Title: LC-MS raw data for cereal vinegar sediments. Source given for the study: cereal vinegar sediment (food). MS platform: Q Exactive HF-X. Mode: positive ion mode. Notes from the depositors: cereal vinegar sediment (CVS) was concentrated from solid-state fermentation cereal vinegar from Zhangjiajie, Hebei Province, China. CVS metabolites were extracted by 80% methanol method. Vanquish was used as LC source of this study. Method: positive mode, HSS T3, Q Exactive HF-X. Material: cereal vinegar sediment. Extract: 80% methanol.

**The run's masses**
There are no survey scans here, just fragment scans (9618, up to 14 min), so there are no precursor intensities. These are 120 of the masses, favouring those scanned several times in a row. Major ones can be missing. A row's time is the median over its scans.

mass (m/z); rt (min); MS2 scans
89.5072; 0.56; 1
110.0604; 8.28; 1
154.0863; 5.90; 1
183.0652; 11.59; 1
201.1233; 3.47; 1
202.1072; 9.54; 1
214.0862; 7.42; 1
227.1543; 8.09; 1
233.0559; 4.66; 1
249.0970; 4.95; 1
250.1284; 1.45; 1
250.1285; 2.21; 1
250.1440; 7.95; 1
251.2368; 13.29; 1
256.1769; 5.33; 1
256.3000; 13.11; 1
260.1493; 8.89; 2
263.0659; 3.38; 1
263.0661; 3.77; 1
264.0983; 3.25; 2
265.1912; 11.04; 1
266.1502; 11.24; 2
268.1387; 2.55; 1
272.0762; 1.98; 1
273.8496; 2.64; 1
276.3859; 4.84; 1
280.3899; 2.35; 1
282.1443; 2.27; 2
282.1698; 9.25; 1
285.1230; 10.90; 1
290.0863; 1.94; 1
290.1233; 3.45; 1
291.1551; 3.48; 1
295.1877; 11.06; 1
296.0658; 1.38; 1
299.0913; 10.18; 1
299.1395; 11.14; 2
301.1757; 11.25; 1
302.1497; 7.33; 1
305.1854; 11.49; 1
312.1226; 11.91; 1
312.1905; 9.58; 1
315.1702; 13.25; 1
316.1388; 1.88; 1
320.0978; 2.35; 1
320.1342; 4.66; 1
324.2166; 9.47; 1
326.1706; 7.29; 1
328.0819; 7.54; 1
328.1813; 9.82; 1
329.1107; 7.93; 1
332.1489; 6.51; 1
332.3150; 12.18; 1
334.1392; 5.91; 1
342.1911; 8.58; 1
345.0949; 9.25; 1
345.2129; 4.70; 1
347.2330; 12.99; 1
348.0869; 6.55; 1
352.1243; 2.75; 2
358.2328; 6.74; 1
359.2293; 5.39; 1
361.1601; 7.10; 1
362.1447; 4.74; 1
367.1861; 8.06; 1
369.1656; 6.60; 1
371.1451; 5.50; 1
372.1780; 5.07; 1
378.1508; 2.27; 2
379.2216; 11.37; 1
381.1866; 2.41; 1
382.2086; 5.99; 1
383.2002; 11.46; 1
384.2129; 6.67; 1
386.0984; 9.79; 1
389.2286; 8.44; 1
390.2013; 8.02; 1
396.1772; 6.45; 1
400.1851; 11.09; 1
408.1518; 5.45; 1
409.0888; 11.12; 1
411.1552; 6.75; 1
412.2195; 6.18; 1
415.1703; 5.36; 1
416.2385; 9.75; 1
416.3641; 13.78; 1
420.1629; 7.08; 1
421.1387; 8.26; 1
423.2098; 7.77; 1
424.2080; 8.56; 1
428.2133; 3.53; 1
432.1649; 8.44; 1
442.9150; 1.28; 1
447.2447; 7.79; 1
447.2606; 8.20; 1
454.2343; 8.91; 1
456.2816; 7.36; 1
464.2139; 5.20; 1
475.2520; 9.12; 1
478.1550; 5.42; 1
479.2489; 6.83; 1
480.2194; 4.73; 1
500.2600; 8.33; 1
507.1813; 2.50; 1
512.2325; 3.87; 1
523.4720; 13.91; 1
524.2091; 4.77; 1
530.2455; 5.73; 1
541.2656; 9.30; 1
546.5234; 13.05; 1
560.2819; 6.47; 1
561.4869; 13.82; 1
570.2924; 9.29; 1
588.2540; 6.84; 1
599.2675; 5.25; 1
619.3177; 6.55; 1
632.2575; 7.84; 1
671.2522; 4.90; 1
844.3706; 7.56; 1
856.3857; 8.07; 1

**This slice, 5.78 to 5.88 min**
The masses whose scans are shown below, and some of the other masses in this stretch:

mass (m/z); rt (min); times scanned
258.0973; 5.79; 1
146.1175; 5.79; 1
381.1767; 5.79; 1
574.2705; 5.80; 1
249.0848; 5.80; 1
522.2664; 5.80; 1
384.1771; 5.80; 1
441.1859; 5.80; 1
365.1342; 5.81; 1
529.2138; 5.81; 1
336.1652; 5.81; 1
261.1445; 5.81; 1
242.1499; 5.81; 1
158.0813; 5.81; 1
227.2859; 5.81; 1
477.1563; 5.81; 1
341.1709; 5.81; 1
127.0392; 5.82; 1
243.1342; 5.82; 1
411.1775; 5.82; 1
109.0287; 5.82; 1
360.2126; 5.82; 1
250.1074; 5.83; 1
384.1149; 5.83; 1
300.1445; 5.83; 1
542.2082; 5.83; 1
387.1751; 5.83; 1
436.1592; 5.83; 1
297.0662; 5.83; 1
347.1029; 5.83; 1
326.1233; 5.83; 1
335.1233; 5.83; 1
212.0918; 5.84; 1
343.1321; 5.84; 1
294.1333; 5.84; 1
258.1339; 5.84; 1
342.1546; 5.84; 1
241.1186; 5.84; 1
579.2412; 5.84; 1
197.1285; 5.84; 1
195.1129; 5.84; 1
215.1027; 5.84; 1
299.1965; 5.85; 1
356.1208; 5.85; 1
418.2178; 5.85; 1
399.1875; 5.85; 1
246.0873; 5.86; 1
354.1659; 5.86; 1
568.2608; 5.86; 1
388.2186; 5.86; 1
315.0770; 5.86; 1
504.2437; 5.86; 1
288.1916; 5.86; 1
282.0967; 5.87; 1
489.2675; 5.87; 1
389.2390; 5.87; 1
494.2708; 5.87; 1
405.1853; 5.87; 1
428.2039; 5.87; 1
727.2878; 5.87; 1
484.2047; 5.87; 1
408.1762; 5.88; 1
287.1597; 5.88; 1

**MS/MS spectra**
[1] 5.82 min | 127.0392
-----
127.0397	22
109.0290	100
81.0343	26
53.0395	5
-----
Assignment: The ion is C6H7O3+.
Peak formulas, by exact mass: 53.0395: C4H5+ | 81.0343: C5H5O+ | 109.0290: C6H5O2+ | 127.0397: C6H7O3+ (precursor)

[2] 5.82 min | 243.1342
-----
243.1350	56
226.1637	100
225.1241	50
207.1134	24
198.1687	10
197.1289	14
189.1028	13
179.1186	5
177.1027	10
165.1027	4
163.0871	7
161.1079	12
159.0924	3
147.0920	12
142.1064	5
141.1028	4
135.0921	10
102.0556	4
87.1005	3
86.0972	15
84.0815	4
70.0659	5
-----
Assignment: Ion C11H19N2O4+, likely [M+H]+ of C11H18N2O4; structure open.
Peak formulas, by exact mass: 70.0659: C4H8N+ | 84.0815: C5H10N+ | 86.0972: C5H12N+ | 135.0921: C8H11N2+ | 141.1028: C7H13N2O+ | 147.0920: C9H11N2+ | 161.1079: C10H13N2+ | 163.0871: C9H11N2O+ | 177.1027: C10H13N2O+ | 179.1186: C10H15N2O+ | 189.1028: C11H13N2O+ | 197.1289: C10H17N2O2+ | 207.1134: C11H15N2O2+ | 225.1241: C11H17N2O3+ | 243.1350: C11H19N2O4+ (precursor)

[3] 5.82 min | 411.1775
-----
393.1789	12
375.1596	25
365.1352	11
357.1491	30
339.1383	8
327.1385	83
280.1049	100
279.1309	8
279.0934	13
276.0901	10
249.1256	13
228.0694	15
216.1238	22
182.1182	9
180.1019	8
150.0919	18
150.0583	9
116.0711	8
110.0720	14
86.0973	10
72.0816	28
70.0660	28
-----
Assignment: Mass differences fit C6H10O5 to 249.1256. By mass alone: 150.0919 C9H12NO+, 116.0711 C5H10NO2+, 110.0720 C5H8N3+, 86.0973 C5H12N+, 72.0816 C4H10N+, 70.0660 C4H8N+. Possible markers: 70.0660 (proline immonium). No confident formula. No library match.

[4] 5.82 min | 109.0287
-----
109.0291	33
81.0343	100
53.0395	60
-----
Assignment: The ion is C6H5O2+. Possibly formed in the source.
Peak formulas, by exact mass: 53.0395: C4H5+ | 81.0343: C5H5O+ | 109.0291: C6H5O2+ (precursor)

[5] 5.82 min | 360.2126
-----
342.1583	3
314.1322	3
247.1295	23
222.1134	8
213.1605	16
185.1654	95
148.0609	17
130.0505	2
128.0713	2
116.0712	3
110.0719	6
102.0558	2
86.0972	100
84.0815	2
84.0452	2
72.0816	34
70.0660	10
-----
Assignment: Ion C16H30N3O6+, likely [M+H]+ of C16H29N3O6; structure open. Likely class: Polypeptides.
Possible structures for C16H29N3O6 [M+H]+ (probability): Leu-Val-Glu, CC(C)CC(N)C(=O)NC(C(=O)NC(CCC(=O)O)C(=O)O)C(C)C (18%) | Ile-Val-Glu, CCC(C)C(N)C(=O)NC(C(=O)NC(CCC(=O)O)C(=O)O)C(C)C (9%) | Val-Leu-Glu, CC(C)CC(NC(=O)C(N)C(C)C)C(=O)NC(CCC(=O)O)C(=O)O (4%) | something else (69%)
Peak formulas, by exact mass: 70.0660: C4H8N+ | 72.0816: C4H10N+ | 86.0972: C5H12N+ | 110.0719: C5H8N3+ | 148.0609: C5H10NO4+ | 185.1654: C10H21N2O+ | 213.1605: C11H21N2O2+ | 247.1295: C10H19N2O5+

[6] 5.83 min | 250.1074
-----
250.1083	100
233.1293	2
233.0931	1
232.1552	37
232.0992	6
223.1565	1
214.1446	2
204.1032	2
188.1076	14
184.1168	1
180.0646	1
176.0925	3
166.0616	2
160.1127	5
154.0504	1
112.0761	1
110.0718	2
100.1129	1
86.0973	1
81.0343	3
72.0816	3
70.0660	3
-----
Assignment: Best ion formula, uncertain: C13H16NO4+. This ion alone may not settle the call.

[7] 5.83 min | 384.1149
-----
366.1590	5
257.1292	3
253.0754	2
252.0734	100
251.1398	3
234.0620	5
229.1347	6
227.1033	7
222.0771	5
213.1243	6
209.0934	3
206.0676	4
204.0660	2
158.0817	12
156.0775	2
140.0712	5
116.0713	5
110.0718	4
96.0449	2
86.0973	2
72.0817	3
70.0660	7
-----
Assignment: [M+H]+ of C14H17N5O8: S-N6-succinyladenosine, O=C(O)CC(Nc1ncnc2c1ncn2C1OC(CO)C(O)C1O)C(=O)O. Likely class: Purine nucleosides.
Possible structures for C14H17N5O8 [M+H]+ (probability): S-N6-succinyladenosine, O=C(O)CC(Nc1ncnc2c1ncn2C1OC(CO)C(O)C1O)C(=O)O (93%) | something else (7%)
Peak formulas, by exact mass: 70.0660: C4H8N+ | 110.0718: C5H8N3+ | 116.0713: C5H10NO2+ | 140.0712: C7H10NO2+ | 158.0817: C7H12NO3+ | 222.0771: C11H12NO4+ | 227.1033: C10H15N2O4+ | 234.0620: C8H12NO7+ | 252.0734: C9H10N5O4+ (piece *n1cnc2c(NC(CC(=O)O)C(=O)O)ncnc21)

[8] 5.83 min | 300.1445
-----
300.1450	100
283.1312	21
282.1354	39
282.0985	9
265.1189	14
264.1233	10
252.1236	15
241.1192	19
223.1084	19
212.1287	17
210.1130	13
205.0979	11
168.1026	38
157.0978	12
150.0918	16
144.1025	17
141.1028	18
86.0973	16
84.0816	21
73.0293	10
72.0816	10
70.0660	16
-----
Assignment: Best ion formula, uncertain: C14H22NO6+.
Peak formulas, by exact mass: 70.0660: C4H8N+ | 72.0816: C4H10N+ | 73.0293: C3H5O2+ | 84.0816: C5H10N+ | 86.0973: C5H12N+ | 144.1025: C7H14NO2+ | 150.0918: C9H12NO+ | 168.1026: C9H14NO2+ | 210.1130: C11H16NO3+ | 212.1287: C11H18NO3+ | 252.1236: C13H18NO4+ | 264.1233: C14H18NO4+ | 282.1354: C14H20NO5+ | 300.1450: C14H22NO6+ (precursor)

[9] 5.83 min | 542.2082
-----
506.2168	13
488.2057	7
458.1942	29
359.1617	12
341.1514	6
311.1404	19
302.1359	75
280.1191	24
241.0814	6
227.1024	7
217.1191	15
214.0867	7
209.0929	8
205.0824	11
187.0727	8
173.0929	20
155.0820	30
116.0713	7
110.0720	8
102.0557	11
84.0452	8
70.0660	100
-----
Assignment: By mass alone: 173.0929 C7H13N2O3+, 155.0820 C7H11N2O2+, 116.0713 C5H10NO2+, 110.0720 C5H8N3+, 102.0557 C4H8NO2+, 84.0452 C4H6NO+, 70.0660 C4H8N+. Possible markers: 70.0660 (proline immonium). No confident formula. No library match.

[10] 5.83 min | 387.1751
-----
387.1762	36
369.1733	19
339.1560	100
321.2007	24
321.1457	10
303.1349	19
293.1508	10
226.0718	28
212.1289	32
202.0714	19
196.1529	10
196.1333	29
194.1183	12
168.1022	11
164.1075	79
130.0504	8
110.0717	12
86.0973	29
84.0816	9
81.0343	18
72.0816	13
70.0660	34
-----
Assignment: By mass alone: 164.1075 C10H14NO+, 130.0504 C5H8NO3+, 110.0717 C5H8N3+, 86.0973 C5H12N+, 84.0816 C5H10N+, 81.0343 C5H5O+, 72.0816 C4H10N+, 70.0660 C4H8N+. Possible markers: 86.0973 (leucine or isoleucine immonium), 70.0660 (proline immonium). Tentative formulas, best first: C17H27N2O8+ 0.47; C16H24N6NaO4+ 0.08. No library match.

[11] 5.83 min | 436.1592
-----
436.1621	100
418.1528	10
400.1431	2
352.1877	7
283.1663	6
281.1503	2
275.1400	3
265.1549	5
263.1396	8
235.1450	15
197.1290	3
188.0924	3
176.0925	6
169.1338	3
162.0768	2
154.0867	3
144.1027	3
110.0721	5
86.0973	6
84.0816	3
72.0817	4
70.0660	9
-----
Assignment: By mass alone: 162.0768 C6H12NO4+, 154.0867 C8H12NO2+, 144.1027 C7H14NO2+, 110.0721 C5H8N3+, 86.0973 C5H12N+, 84.0816 C5H10N+, 72.0817 C4H10N+, 70.0660 C4H8N+. Possible markers: 110.0721 (histidine immonium), 86.0973 (leucine or isoleucine immonium), 84.0816 (lysine or pipecolate immonium). No confident formula. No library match.

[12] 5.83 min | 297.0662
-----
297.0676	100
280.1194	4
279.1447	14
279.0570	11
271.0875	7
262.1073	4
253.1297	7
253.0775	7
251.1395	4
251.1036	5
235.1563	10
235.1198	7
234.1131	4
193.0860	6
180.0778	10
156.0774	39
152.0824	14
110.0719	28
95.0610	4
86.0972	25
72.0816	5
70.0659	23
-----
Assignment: Mass differences fit H2O to 279.0570, CO2 to 253.0775. By mass alone: 156.0774 C6H10N3O2+, 152.0824 C7H10N3O+, 110.0719 C5H8N3+, 95.0610 C5H7N2+, 86.0972 C5H12N+, 72.0816 C4H10N+, 70.0659 C4H8N+. Possible markers: 110.0719 (histidine immonium), 86.0972 (leucine or isoleucine immonium), 70.0659 (proline immonium). Tentative formulas, best first: C11H13N4O4S+ 0.15. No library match.

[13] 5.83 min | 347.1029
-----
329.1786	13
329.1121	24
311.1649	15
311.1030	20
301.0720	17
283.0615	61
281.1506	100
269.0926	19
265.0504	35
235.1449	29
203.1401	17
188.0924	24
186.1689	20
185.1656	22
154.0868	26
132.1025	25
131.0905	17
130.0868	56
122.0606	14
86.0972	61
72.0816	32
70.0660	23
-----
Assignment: By mass alone: 154.0868 C8H12NO2+, 132.1025 C6H14NO2+, 130.0868 C6H12NO2+, 122.0606 C7H8NO+, 86.0972 C5H12N+, 72.0816 C4H10N+, 70.0660 C4H8N+. Possible markers: 86.0972 (leucine or isoleucine immonium), 70.0660 (proline immonium). No confident formula. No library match.

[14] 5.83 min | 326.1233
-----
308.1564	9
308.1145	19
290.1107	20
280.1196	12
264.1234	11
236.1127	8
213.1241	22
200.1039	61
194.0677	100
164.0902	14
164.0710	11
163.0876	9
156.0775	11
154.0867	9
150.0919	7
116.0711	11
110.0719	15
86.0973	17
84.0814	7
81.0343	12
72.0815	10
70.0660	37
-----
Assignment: Mass differences fit H2O to 308.1145, CH2O2 to 280.1196, C6H10O5 to 164.0710. By mass alone: 156.0775 C6H10N3O2+, 154.0867 C8H12NO2+, 150.0919 C9H12NO+, 116.0711 C5H10NO2+, 110.0719 C5H8N3+, 86.0973 C5H12N+, 84.0814 C5H10N+, 81.0343 C5H5O+, 72.0815 C4H10N+, 70.0660 C4H8N+. Possible markers: 110.0719 (histidine immonium), 86.0973 (leucine or isoleucine immonium), 70.0660 (proline immonium). No confident formula. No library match.

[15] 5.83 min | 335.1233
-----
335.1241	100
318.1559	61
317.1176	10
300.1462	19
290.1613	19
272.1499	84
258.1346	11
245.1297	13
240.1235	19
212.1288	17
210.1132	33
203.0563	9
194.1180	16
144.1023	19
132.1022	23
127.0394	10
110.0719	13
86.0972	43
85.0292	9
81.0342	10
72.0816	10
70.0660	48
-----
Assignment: By mass alone: 144.1023 C7H14NO2+, 132.1022 C6H14NO2+, 127.0394 C6H7O3+, 110.0719 C5H8N3+, 86.0972 C5H12N+, 85.0292 C4H5O2+, 81.0342 C5H5O+, 72.0816 C4H10N+, 70.0660 C4H8N+. Possible markers: 86.0972 (leucine or isoleucine immonium), 70.0660 (proline immonium). No confident formula. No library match.

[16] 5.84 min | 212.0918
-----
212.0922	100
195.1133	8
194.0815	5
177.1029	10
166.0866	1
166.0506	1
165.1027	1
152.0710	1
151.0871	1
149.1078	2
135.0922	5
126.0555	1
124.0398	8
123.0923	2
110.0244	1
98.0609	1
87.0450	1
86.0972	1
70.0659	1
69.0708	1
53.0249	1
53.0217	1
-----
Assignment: The ion is C10H14NO4+. Possibly formed in the source.

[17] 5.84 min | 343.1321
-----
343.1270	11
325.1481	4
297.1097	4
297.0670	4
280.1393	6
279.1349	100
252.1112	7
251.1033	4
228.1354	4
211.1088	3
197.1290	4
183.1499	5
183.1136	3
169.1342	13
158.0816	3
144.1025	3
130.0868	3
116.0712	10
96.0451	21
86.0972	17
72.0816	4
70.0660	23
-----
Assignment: By mass alone: 169.1342 C9H17N2O+, 116.0712 C5H10NO2+, 96.0451 C5H6NO+, 86.0972 C5H12N+, 70.0660 C4H8N+. Possible markers: 86.0972 (leucine or isoleucine immonium), 70.0660 (proline immonium). Tentative formulas, best first: C15H23N2O5S+ 0.48. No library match.

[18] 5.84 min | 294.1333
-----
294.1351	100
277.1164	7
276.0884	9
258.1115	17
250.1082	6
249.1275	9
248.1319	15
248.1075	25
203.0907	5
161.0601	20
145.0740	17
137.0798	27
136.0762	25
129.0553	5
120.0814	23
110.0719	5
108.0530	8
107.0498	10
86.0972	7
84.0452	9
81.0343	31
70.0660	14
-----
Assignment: Best ion formula, uncertain: C15H20NO5+.
Peak formulas, by exact mass: 70.0660: C4H8N+ | 81.0343: C5H5O+ | 84.0452: C4H6NO+ | 86.0972: C5H12N+ | 107.0498: C7H7O+ | 120.0814: C8H10N+ | 129.0553: C6H9O3+ | 136.0762: C8H10NO+ | 161.0601: C10H9O2+ | 250.1082: C13H16NO4+ | 294.1351: C15H20NO5+ (precursor)

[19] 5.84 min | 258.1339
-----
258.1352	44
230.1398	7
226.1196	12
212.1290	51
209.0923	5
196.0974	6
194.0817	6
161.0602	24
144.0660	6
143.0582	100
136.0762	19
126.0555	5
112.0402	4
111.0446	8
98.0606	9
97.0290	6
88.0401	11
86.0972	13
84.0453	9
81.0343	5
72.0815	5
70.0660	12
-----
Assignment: The ion is C12H20NO5+. Likely class: Carboxylic acids and derivatives.
Peak formulas, by exact mass: 70.0660: C4H8N+ | 72.0815: C4H10N+ | 81.0343: C5H5O+ | 84.0453: C4H6NO+ | 86.0972: C5H12N+ | 88.0401: C3H6NO2+ | 97.0290: C5H5O2+ | 98.0606: C5H8NO+ | 111.0446: C6H7O2+ | 112.0402: C5H6NO2+ | 126.0555: C6H8NO2+ | 136.0762: C8H10NO+ | 144.0660: C6H10NO3+ | 161.0602: C10H9O2+ | 194.0817: C10H12NO3+ | 196.0974: C10H14NO3+ | 212.1290: C11H18NO3+ | 230.1398: C11H20NO4+ | 258.1352: C12H20NO5+ (precursor)

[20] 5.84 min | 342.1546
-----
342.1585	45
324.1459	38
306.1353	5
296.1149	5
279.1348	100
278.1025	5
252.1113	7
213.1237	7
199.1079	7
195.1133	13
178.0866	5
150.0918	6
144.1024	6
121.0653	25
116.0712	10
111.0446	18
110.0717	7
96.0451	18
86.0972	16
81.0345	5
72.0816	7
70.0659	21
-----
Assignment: Best ion formula, uncertain: C16H24NO7+.
Peak formulas, by exact mass: 70.0659: C4H8N+ | 72.0816: C4H10N+ | 81.0345: C5H5O+ | 86.0972: C5H12N+ | 96.0451: C5H6NO+ | 111.0446: C6H7O2+ | 116.0712: C5H10NO2+ | 121.0653: C8H9O+ | 144.1024: C7H14NO2+ | 150.0918: C9H12NO+ | 178.0866: C10H12NO2+ | 278.1025: C14H16NO5+ | 296.1149: C14H18NO6+ | 306.1353: C16H20NO5+ | 324.1459: C16H22NO6+ | 342.1585: C16H24NO7+ (precursor)

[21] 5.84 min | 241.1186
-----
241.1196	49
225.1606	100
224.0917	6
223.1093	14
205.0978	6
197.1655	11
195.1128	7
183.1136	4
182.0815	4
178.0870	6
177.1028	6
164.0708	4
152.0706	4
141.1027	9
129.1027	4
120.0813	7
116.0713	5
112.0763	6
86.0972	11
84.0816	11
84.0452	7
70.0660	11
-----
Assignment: Best ion formula, uncertain: C11H17N2O4+. Some main peaks are unassigned, so the spectrum may be mixed.

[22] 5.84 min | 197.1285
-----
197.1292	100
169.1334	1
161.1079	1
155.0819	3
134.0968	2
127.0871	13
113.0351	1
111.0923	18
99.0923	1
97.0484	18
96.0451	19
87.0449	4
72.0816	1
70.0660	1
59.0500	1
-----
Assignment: The ion is C10H17N2O2+.
Peak formulas, by exact mass: 59.0500: C3H7O+ | 70.0660: C4H8N+ | 72.0816: C4H10N+ | 87.0449: C4H7O2+ | 96.0451: C5H6NO+ | 99.0923: C5H11N2+ | 111.0923: C6H11N2+ | 127.0871: C6H11N2O+ | 134.0968: C9H12N+ | 155.0819: C7H11N2O2+ | 161.1079: C10H13N2+ | 169.1334: C9H17N2O+ | 197.1292: C10H17N2O2+ (precursor)

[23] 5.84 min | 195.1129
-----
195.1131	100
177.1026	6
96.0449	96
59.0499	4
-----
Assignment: The ion is C10H15N2O2+.
Peak formulas, by exact mass: 59.0499: C3H7O+ | 96.0449: C5H6NO+ | 177.1026: C10H13N2O+ | 195.1131: C10H15N2O2+ (precursor)

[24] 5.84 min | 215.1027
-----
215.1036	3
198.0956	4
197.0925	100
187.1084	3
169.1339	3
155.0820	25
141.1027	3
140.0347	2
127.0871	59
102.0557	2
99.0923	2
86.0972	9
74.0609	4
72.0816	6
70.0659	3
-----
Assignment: Ion C9H15N2O4+, likely [M+H]+ of C9H14N2O4; structure open. Likely class: Carboxylic acids and derivatives.
Possible structures for C9H14N2O4 [M+H]+ (probability): Cairomycin A, CC(C)C1NC(=O)C(CC(=O)O)NC1=O (10%) | something else (90%)
Peak formulas, by exact mass: 72.0816: C4H10N+ | 86.0972: C5H12N+ | 127.0871: C6H11N2O+ | 155.0820: C7H11N2O2+ | 197.0925: C9H13N2O3+ | 215.1036: C9H15N2O4+ (precursor)

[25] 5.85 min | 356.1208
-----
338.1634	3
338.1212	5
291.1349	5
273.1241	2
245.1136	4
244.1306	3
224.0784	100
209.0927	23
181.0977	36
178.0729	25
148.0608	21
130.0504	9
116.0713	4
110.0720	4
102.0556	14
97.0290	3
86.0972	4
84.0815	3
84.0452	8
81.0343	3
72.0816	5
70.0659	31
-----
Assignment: Ion C13H18N5O7+, likely [M+H]+ of C13H17N5O7; structure open.
Possible structures for C13H17N5O7 [M+H]+ (probability): CC(Nc1nc(O)c2ncn(C3OC(CO)C(O)C3O)c2n1)C(=O)O (10%) | something else (90%)
Peak formulas, by exact mass: 70.0659: C4H8N+ | 72.0816: C4H10N+ | 84.0452: C4H6NO+ | 102.0556: C4H8NO2+ | 116.0713: C5H10NO2+ | 130.0504: C5H8NO3+ | 148.0608: C5H10NO4+ | 178.0729: C7H8N5O+ | 181.0977: C9H13N2O2+ | 209.0927: C10H13N2O3+ | 224.0784: C8H10N5O3+ | 245.1136: C10H17N2O5+

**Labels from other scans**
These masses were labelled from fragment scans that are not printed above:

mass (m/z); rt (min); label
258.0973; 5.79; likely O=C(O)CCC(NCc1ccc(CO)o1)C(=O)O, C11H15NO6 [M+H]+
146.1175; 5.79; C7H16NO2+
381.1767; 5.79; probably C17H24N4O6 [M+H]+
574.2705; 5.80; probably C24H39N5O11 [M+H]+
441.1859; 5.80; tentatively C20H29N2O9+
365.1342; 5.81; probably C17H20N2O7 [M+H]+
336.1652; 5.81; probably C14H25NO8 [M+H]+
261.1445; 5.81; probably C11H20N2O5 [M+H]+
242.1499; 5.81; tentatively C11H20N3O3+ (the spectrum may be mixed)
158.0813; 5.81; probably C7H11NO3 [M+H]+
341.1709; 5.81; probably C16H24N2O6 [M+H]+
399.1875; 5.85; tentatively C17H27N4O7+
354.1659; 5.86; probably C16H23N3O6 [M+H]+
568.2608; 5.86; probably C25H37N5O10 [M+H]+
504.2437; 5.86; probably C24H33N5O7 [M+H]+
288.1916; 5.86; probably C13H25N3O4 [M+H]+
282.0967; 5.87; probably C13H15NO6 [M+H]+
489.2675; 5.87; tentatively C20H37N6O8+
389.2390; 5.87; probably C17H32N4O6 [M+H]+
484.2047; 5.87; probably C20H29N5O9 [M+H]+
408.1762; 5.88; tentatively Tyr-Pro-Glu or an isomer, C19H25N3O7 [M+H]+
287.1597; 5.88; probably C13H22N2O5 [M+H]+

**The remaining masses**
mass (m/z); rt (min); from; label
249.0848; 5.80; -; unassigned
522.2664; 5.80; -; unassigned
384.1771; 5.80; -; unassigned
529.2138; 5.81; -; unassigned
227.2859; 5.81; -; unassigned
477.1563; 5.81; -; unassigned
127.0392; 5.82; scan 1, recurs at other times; C6H7O3+ (perhaps background, or a peak's tail)
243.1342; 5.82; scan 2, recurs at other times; probably C11H18N2O4 [M+H]+ (perhaps background, or a peak's tail)
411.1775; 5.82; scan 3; unassigned
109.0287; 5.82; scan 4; C6H5O2+
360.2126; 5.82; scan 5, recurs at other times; probably C16H29N3O6 [M+H]+ (perhaps background, or a peak's tail)
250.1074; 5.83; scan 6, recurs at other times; tentatively C13H16NO4+ (perhaps background, or a peak's tail)
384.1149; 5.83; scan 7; S-N6-succinyladenosine, C14H17N5O8 [M+H]+
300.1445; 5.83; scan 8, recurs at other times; tentatively C14H22NO6+ (perhaps background, or a peak's tail)
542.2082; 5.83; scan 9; unassigned
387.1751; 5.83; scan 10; unassigned
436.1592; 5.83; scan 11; unassigned
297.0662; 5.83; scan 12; unassigned
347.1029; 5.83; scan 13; unassigned
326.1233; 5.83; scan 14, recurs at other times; unassigned (perhaps background, or a peak's tail)
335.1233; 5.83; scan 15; unassigned
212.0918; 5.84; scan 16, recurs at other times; probably C10H14NO4+ (perhaps background, or a peak's tail)
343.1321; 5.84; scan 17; unassigned
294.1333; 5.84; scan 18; tentatively C15H20NO5+
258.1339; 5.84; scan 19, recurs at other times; C12H20NO5+ (perhaps background, or a peak's tail)
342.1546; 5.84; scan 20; tentatively C16H24NO7+
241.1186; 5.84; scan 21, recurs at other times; tentatively C11H17N2O4+ (the spectrum may be mixed) (perhaps background, or a peak's tail)
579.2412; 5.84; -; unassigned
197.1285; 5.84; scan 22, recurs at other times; C10H17N2O2+ (perhaps background, or a peak's tail)
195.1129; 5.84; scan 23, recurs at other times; C10H15N2O2+ (perhaps background, or a peak's tail)
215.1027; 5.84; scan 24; probably C9H14N2O4 [M+H]+
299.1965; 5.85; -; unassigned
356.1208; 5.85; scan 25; probably C13H17N5O7 [M+H]+
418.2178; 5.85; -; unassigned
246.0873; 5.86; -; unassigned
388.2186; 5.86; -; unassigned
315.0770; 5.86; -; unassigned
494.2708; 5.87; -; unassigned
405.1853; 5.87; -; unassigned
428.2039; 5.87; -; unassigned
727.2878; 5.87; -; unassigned